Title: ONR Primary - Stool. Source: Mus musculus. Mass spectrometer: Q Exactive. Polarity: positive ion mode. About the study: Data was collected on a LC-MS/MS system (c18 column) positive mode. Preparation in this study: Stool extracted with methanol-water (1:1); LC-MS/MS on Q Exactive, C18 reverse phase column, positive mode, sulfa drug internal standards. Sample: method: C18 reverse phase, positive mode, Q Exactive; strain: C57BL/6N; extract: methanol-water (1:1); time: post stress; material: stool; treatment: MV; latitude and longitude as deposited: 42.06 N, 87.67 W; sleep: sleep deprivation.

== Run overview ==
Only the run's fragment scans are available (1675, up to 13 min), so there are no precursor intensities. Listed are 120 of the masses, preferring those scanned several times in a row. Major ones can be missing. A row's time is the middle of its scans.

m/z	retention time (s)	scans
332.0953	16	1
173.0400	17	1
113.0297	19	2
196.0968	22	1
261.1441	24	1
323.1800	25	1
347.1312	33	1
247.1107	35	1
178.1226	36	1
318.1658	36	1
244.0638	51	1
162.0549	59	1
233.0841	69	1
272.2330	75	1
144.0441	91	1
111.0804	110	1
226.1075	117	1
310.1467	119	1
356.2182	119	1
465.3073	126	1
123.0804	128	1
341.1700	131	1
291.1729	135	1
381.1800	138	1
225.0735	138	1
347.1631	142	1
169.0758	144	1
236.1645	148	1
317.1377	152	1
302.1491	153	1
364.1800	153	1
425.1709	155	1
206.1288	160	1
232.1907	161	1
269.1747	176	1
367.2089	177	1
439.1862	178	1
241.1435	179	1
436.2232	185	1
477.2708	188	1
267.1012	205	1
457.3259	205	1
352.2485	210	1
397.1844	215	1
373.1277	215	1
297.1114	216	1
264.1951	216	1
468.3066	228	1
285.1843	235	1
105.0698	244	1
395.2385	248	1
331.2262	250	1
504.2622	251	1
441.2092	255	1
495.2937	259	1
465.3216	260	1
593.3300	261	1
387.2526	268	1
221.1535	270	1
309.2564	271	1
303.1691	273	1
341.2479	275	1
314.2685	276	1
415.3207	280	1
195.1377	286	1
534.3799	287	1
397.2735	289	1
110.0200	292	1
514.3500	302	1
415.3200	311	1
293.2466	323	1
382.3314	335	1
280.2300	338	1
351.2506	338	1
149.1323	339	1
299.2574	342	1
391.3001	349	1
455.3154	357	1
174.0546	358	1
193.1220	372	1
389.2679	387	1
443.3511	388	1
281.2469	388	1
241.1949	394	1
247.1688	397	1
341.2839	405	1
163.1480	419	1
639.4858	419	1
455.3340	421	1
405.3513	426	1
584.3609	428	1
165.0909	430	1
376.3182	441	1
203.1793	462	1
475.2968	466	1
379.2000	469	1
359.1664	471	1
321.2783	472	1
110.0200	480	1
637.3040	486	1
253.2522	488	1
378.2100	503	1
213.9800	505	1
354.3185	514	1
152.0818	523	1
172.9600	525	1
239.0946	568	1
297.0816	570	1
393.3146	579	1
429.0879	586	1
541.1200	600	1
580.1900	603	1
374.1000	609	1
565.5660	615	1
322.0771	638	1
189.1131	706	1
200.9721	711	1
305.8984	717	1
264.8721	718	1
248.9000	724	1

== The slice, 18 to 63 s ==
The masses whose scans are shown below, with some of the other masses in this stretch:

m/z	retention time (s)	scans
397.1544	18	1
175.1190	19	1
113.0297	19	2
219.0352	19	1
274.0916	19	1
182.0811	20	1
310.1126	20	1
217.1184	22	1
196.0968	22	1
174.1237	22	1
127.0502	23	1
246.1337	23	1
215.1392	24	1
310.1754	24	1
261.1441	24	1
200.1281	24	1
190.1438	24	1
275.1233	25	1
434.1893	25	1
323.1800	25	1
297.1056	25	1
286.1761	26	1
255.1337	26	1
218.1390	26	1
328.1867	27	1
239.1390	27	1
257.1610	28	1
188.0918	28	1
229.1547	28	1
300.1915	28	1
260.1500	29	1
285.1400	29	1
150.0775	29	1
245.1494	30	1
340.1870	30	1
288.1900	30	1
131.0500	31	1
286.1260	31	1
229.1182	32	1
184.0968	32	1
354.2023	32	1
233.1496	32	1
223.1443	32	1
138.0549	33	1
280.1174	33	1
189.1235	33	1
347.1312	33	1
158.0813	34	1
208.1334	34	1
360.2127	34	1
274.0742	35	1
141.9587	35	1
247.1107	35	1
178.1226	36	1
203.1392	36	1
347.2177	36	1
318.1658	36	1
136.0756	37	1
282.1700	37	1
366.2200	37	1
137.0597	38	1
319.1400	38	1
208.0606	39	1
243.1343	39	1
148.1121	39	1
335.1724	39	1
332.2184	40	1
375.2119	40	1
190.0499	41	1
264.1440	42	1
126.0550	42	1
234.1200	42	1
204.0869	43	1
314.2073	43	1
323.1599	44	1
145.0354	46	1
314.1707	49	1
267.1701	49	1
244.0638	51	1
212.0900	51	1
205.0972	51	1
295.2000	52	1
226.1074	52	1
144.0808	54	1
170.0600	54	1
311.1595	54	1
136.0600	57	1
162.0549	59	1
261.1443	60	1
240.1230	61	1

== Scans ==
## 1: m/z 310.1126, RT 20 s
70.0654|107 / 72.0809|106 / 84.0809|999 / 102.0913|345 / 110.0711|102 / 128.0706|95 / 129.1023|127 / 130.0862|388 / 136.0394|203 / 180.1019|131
Tentatively CC(=O)NC1CC(O)(C(=O)O)OC(C(O)C(O)CO)C1O or a related isomer (C11H19NO9, [M+H]+). Another ion of the same compound would help confirm this. Confidence 0.50.

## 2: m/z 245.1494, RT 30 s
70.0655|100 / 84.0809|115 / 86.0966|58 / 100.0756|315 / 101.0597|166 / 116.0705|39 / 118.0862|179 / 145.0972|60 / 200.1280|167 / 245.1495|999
The ion is C11H21N2O4+. Confidence 1.00.

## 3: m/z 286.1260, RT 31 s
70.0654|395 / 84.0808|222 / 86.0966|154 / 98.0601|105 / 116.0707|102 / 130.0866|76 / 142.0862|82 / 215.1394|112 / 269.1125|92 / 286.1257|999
The ion is C11H21NNaO6+. Another ion of the same compound would help confirm this. Confidence 0.93.

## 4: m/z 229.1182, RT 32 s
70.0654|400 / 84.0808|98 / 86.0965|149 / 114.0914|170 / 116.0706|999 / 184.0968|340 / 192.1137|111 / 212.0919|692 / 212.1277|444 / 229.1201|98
Likely formula C10H16N2O4 ([M+H]+, ion C10H17N2O4+). Confidence 0.98.
Chance of each structure for C10H16N2O4 [M+H]+: CC(CC(N)=O)C(=O)N1CCCC1C(=O)O, p=0.33; NC(=O)CCCC(=O)N1CCCC1C(=O)O (in silico), p=0.03; something else, p=0.64

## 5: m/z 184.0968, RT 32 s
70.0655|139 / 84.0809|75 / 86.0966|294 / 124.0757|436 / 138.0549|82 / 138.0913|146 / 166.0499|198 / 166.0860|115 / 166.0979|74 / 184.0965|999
The ion is C9H14NO3+. May be an in-source fragment. Confidence 1.00.

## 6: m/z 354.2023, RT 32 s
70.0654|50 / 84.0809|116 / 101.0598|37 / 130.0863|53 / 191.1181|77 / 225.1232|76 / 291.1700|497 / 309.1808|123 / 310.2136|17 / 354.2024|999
Ion formula probably C17H28N3O5+. Confidence 0.64.

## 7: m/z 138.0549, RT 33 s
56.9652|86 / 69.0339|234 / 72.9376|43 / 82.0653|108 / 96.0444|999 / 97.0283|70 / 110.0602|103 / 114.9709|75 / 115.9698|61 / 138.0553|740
The ion is C7H8NO2+. Confidence 1.00.

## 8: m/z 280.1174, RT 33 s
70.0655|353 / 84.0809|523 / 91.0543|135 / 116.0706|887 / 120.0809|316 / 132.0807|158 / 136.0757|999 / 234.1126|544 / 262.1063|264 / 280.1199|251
Likely formula C14H17NO5 ([M+H]+, ion C14H18NO5+). Confidence 0.80.

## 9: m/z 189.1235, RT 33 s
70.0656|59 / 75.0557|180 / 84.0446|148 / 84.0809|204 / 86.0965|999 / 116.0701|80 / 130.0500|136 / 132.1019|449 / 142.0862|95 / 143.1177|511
C8H16N2O3, [M+H]+: Gly-Ile or an isomer (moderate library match). OC(CN)=NC(C(=O)O)C(C)CC

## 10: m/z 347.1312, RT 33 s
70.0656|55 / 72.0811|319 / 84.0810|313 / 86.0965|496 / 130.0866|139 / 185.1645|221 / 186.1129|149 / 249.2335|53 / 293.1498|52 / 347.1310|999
Small ions: 130.0866 C6H12NO2+, 86.0965 C5H12N+, 84.0810 C5H10N+, 72.0811 C4H10N+, 70.0656 C4H8N+. Often a marker: 86.0965 (leucine or isoleucine immonium), 84.0810 (lysine or pipecolate immonium); isomers are possible.

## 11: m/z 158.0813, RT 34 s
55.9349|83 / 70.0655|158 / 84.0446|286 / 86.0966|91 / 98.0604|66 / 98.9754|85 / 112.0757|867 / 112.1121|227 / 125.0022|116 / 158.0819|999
The ion is C7H12NO3+. Confidence 1.00.
Chance of each structure: 2-(ethylamino)pentanedioic acid, CCNC(CCC(=O)O)C(=O)O as [M+H-H2O]+, p=0.10; 1-ethyl-5-oxopyrrolidine-2-carboxylic acid, CCN1C(=O)CCC1C(=O)O as [M+H]+, p=0.06; something else, p=0.84

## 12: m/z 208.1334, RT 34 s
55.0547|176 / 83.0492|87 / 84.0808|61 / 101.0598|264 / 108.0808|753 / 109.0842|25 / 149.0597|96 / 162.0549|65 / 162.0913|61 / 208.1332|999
The ion is C12H18NO2+. Confidence 1.00.

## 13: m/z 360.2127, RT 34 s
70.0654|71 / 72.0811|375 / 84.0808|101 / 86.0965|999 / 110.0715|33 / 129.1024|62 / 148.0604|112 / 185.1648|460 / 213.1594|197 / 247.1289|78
Likely formula C16H29N3O6 ([M+H]+, ion C16H30N3O6+). Confidence 0.97.
Chance of each structure for C16H29N3O6 [M+H]+: Ile-Val-Glu, CCC(C)C(N)C(=O)NC(C(=O)NC(CCC(=O)O)C(=O)O)C(C)C, p=0.48; Leu-Val-Glu, CC(C)CC(N)C(=O)NC(C(=O)NC(CCC(=O)O)C(=O)O)C(C)C, p=0.06; Val-Ile-Glu, CCC(C)C(NC(=O)C(N)C(C)C)C(=O)NC(CCC(=O)O)C(=O)O, p=0.04; something else, p=0.42

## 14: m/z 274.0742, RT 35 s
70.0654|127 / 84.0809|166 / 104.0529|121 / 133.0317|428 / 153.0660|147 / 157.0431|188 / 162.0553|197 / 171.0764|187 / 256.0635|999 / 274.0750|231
Likely formula C11H15NO5S ([M+H]+, ion C11H16NO5S+). Confidence 0.94.
Chance of each structure for C11H15NO5S [M+H]+: CSCCC(NC(=O)c1ccc(CO)o1)C(=O)O (in silico), p=0.16; something else, p=0.84

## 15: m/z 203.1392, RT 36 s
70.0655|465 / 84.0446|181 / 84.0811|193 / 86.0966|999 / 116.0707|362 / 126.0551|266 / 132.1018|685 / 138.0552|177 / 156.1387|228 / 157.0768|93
Likely formula C9H18N2O3 ([M+H]+, ion C9H19N2O3+). Confidence 0.95.

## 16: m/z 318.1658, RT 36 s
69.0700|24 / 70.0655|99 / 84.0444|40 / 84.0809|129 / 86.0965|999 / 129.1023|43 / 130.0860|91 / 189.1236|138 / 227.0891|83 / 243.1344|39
Likely formula C13H23N3O6 ([M+H]+, ion C13H24N3O6+). Confidence 0.95.
Chance of each structure for C13H23N3O6 [M+H]+: gamma-Glu-Leu-Gly, CC(C)CC(NC(=O)CCC(N)C(=O)O)C(=O)NCC(=O)O, p=0.17; something else, p=0.83

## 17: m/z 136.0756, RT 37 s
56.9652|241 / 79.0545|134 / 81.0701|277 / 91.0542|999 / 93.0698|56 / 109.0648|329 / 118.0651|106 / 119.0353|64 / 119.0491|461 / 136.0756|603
The ion is C8H10NO+. Confidence 1.00.

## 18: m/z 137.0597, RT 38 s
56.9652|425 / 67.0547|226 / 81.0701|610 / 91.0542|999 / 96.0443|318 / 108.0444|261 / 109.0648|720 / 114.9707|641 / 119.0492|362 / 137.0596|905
The ion is C8H9O2+. Confidence 1.00.
Chance of each structure for C8H8O2 [M+H]+: Phenylacetic acid, O=C(O)Cc1ccccc1, p=0.13; 5-[(E)-but-2-enylidene]furan-2-one, CC=CC=C1C=CC(=O)O1, p=0.03; something else, p=0.84

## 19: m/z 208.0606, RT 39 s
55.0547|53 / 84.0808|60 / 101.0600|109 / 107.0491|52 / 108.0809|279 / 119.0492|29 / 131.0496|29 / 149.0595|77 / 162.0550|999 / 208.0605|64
Likely formula C10H9NO4 ([M+H]+, ion C10H10NO4+). Confidence 0.92.

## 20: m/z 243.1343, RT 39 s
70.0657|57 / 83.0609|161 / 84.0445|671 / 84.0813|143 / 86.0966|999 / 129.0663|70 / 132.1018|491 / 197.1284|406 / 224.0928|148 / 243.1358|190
The ion is C11H19N2O4+. Confidence 1.00.

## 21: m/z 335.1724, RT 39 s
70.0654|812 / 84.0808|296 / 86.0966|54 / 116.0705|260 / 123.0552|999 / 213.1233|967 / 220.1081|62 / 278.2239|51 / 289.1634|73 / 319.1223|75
Likely formula C16H22N4O4 ([M+H]+, ion C16H23N4O4+). Confidence 0.97.
Chance of each structure for C16H22N4O4 [M+H]+: O=C(O)C1CCCN1C(=O)C1CCCN1C(=O)CCc1cnc[nH]1 (in silico), p=0.22; something else, p=0.78

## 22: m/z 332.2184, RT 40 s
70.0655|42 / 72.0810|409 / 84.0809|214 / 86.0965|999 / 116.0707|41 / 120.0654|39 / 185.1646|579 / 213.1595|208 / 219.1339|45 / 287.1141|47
Likely formula C15H29N3O5 ([M+H]+, ion C15H30N3O5+). Confidence 0.97.
Chance of each structure for C15H29N3O5 [M+H]+: Leu-Val-Thr, CC(C)CC(N)C(=O)NC(C(=O)NC(C(=O)O)C(C)O)C(C)C, p=0.09; Ile-Val-Thr, CCC(C)C(N)C(=O)NC(C(=O)NC(C(=O)O)C(C)O)C(C)C, p=0.03; something else, p=0.88

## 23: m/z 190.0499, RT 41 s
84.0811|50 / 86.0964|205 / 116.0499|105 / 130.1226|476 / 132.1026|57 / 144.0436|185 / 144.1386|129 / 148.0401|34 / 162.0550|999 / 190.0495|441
Precursor loses CO to 162.0550, CH2O2 to 144.0436, C2H2O3 to 116.0499. Tentatively Kynurenic acid, O=C(O)c1cc(=O)c2ccccc2[nH]1 (C10H7NO3, [M+H]+). Confidence 0.66.
Chance of each structure for C10H7NO3 [M+H]+: Kynurenic acid, O=C(O)c1cc(=O)c2ccccc2[nH]1, p=0.66; 8-hydroxy-2-quinolinecarboxylic acid, O=C(O)c1ccc2cccc(O)c2n1, p=0.05; 3-Hydroxyquinoline-2-carboxylic acid, O=C(O)c1nc2ccccc2cc1O, p=0.03; something else, p=0.26

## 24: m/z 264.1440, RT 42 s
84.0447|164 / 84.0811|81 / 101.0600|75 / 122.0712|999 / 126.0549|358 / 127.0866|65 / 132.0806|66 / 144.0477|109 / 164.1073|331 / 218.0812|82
Small ions: 127.0866 C6H11N2O+, 122.0712 C6H8N3+, 101.0600 C5H9O2+, 84.0811 C5H10N+, 84.0447 C4H6NO+. Often a marker: 84.0447 (glutamate or glutamine fragment); isomers are possible.

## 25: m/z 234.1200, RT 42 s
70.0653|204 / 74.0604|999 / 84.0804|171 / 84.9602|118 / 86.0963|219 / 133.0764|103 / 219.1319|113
Small ions: 86.0963 C5H12N+, 84.0804 C5H10N+, 74.0604 C3H8NO+, 70.0653 C4H8N+. Often a marker: 86.0963 (leucine or isoleucine immonium), 84.0804 (lysine or pipecolate immonium), 70.0653 (proline immonium); isomers are possible.

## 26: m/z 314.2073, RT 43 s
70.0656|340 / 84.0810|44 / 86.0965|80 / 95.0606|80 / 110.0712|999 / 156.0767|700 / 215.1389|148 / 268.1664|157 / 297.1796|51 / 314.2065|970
Precursor loses C2H6O to 268.1664. Likely formula C15H27N3O4 ([M+H]+, ion C15H28N3O4+). A better scan would help confirm this. Confidence 0.73.

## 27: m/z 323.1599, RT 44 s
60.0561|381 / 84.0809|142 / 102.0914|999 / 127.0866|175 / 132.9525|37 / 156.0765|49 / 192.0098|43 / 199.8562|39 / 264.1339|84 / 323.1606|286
Small ions: 127.0866 C6H11N2O+, 102.0914 C5H12NO+, 84.0809 C5H10N+.

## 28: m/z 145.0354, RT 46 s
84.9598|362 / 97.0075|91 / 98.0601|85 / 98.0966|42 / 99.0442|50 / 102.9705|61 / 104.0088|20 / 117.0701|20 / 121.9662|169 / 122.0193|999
Small ions: 99.0442 C5H7O2+.

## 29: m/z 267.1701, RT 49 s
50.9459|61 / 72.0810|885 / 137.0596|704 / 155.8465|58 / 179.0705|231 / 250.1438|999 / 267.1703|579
Precursor loses NH3 to 250.1438. [M+H]+ of C14H22N2O3, probably COc1cc(CCC(=O)NCCCCN)ccc1O. Confidence 0.77.
Chance of each structure for C14H22N2O3 [M+H]+: COc1cc(CCC(=O)NCCCCN)ccc1O, p=0.77; something else, p=0.23

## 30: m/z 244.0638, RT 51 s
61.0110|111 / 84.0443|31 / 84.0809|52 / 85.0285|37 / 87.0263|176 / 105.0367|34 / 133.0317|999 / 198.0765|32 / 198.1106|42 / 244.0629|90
Ion formula probably C10H14NO4S+. A better scan would help confirm this. Confidence 0.84.

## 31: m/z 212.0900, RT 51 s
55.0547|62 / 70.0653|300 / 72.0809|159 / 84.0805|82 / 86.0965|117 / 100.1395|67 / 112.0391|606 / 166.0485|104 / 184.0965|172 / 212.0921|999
Precursor loses C2H6O to 166.0485. Likely formula C10H13NO4 ([M+H]+, ion C10H14NO4+). Confidence 0.86.

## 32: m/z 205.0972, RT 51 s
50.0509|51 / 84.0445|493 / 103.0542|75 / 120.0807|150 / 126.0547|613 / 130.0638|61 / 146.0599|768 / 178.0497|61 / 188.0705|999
Precursor loses NH3 to 188.0705. Tentatively 2-(1H-indol-3-ylmethylamino)acetic acid, O=C(O)CNCc1c[nH]c2ccccc12 or a related isomer (C11H12N2O2, [M+H]+). Confidence 0.51.
Chance of each structure for C11H12N2O2 [M+H]+: 2-(1H-indol-3-ylmethylamino)acetic acid, O=C(O)CNCc1c[nH]c2ccccc12, p=0.27; Tryptophan, NC(Cc1c[nH]c2ccccc12)C(=O)O, p=0.20; 2-hydroxy-N-(1H-indol-3-ylmethyl)acetamide, O=C(CO)NCc1c[nH]c2ccccc12, p=0.07; something else, p=0.46

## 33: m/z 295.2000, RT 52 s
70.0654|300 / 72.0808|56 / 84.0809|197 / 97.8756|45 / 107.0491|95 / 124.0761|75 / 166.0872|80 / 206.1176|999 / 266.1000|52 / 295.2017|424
Likely formula C16H26N2O3 ([M+H]+, ion C16H27N2O3+). Confidence 0.71.

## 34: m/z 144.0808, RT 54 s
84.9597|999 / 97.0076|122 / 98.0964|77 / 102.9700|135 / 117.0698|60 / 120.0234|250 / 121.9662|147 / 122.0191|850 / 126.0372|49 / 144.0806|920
Ion formula probably C10H10N+. The call may need more than this one scan. Some main peaks are unassigned, so the spectrum may be mixed.

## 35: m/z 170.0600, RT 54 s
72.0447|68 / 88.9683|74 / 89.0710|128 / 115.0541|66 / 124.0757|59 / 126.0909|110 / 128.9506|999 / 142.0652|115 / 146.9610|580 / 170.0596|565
Precursor loses CO to 142.0652. The ion is C11H8NO+. Some main peaks are unassigned, so the spectrum may be mixed.

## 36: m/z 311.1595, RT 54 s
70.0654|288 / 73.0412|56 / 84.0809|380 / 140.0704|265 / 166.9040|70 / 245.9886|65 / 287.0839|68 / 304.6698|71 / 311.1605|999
Ion formula probably C15H23N2O5+. Confidence 0.50.

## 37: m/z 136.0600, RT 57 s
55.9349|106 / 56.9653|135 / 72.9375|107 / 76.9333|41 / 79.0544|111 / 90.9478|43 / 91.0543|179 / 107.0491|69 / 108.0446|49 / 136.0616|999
Not annotated.

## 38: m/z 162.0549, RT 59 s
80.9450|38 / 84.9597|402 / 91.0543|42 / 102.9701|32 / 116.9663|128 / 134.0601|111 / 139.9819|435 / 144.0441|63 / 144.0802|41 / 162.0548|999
Precursor loses H2O to 144.0441, CO to 134.0601. Ion formula probably C9H8NO2+.

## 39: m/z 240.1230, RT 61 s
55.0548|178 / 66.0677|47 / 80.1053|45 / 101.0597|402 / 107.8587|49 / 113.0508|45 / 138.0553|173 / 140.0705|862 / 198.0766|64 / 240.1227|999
Ion formula probably C12H18NO4+. A better scan would help confirm this. Confidence 0.78.

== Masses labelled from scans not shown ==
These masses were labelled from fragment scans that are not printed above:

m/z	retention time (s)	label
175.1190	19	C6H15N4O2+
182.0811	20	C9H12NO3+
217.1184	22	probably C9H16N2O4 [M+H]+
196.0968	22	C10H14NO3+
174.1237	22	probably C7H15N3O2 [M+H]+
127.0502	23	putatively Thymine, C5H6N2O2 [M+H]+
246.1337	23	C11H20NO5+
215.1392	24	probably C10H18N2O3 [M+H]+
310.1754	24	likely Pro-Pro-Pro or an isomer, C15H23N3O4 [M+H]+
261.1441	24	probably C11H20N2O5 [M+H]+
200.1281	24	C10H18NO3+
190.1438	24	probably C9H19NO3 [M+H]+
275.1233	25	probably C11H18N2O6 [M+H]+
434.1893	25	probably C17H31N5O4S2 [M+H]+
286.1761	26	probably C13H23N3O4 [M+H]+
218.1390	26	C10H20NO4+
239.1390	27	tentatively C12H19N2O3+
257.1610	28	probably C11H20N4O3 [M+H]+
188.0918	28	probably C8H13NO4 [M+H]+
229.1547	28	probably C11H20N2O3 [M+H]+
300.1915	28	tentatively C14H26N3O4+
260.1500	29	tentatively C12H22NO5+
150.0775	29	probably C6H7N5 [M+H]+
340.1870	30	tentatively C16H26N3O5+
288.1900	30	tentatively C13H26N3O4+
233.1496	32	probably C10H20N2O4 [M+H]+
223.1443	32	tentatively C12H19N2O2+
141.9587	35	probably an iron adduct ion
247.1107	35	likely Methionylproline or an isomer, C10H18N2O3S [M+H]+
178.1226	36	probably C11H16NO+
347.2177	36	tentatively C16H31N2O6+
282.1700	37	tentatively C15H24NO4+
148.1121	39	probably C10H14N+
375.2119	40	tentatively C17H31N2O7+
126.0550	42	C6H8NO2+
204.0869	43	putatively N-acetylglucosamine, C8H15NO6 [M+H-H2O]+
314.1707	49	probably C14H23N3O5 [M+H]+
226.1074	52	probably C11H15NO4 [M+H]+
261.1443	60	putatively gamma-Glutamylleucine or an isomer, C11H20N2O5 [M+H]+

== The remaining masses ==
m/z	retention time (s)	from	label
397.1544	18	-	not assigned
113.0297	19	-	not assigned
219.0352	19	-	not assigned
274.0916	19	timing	probably [M+H-2H2O]+ of the molecule that gives 310.1126 (tentatively CC(=O)NC1CC(O)(C(=O)O)OC(C(O)C(O)CO)C1O or an isomer)
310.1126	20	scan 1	tentatively CC(=O)NC1CC(O)(C(=O)O)OC(C(O)C(O)CO)C1O or an isomer, C11H19NO9 [M+H]+
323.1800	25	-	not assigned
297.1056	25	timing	probably [M+Na]+ of the molecule that gives 275.1233 (C11H18N2O6)
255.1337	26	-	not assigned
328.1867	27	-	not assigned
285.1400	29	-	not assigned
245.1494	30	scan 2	C11H21N2O4+
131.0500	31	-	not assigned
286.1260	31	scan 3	probably C11H21NNaO6+
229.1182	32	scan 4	probably C10H16N2O4 [M+H]+
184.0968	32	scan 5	C9H14NO3+
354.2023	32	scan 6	tentatively C17H28N3O5+
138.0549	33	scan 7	C7H8NO2+
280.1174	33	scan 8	probably C14H17NO5 [M+H]+
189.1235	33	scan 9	tentatively Gly-Ile or an isomer, C8H16N2O3 [M+H]+
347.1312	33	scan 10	not assigned
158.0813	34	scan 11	C7H12NO3+
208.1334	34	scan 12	C12H18NO2+
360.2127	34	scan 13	probably C16H29N3O6 [M+H]+
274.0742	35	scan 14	probably C11H15NO5S [M+H]+
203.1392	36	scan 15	probably C9H18N2O3 [M+H]+
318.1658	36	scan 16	probably C13H23N3O6 [M+H]+
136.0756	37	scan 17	C8H10NO+
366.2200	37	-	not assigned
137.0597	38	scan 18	C8H9O2+
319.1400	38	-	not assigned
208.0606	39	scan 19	probably C10H9NO4 [M+H]+
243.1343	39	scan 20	C11H19N2O4+
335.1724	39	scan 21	probably C16H22N4O4 [M+H]+
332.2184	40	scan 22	probably C15H29N3O5 [M+H]+
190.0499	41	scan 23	tentatively Kynurenic acid, C10H7NO3 [M+H]+
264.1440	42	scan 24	not assigned
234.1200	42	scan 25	not assigned
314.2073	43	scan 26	probably C15H27N3O4 [M+H]+
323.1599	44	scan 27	not assigned
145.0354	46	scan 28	not assigned
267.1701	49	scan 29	likely COc1cc(CCC(=O)NCCCCN)ccc1O, C14H22N2O3 [M+H]+
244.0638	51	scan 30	tentatively C10H14NO4S+
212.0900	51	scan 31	probably C10H13NO4 [M+H]+
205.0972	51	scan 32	tentatively 2-(1H-indol-3-ylmethylamino)acetic acid or an isomer, C11H12N2O2 [M+H]+
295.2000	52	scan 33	probably C16H26N2O3 [M+H]+
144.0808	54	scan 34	tentatively C10H10N+ (the spectrum may be mixed)
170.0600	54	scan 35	probably C11H8NO+ (the spectrum may be mixed)
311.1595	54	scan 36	tentatively C15H23N2O5+
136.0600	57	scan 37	not assigned
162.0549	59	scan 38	tentatively C9H8NO2+
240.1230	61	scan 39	tentatively C12H18NO4+

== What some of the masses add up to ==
- At 20 s, 2 masses probably come from one molecule, tentatively CC(=O)NC1CC(O)(C(=O)O)OC(C(O)C(O)CO)C1O or an isomer (C11H19NO9): 310.1126 [M+H]+ and 274.0916 [M+H-2H2O]+.
- At 25 s, 2 masses probably come from one molecule, C11H18N2O6: 275.1233 [M+H]+ and 297.1056 [M+Na]+.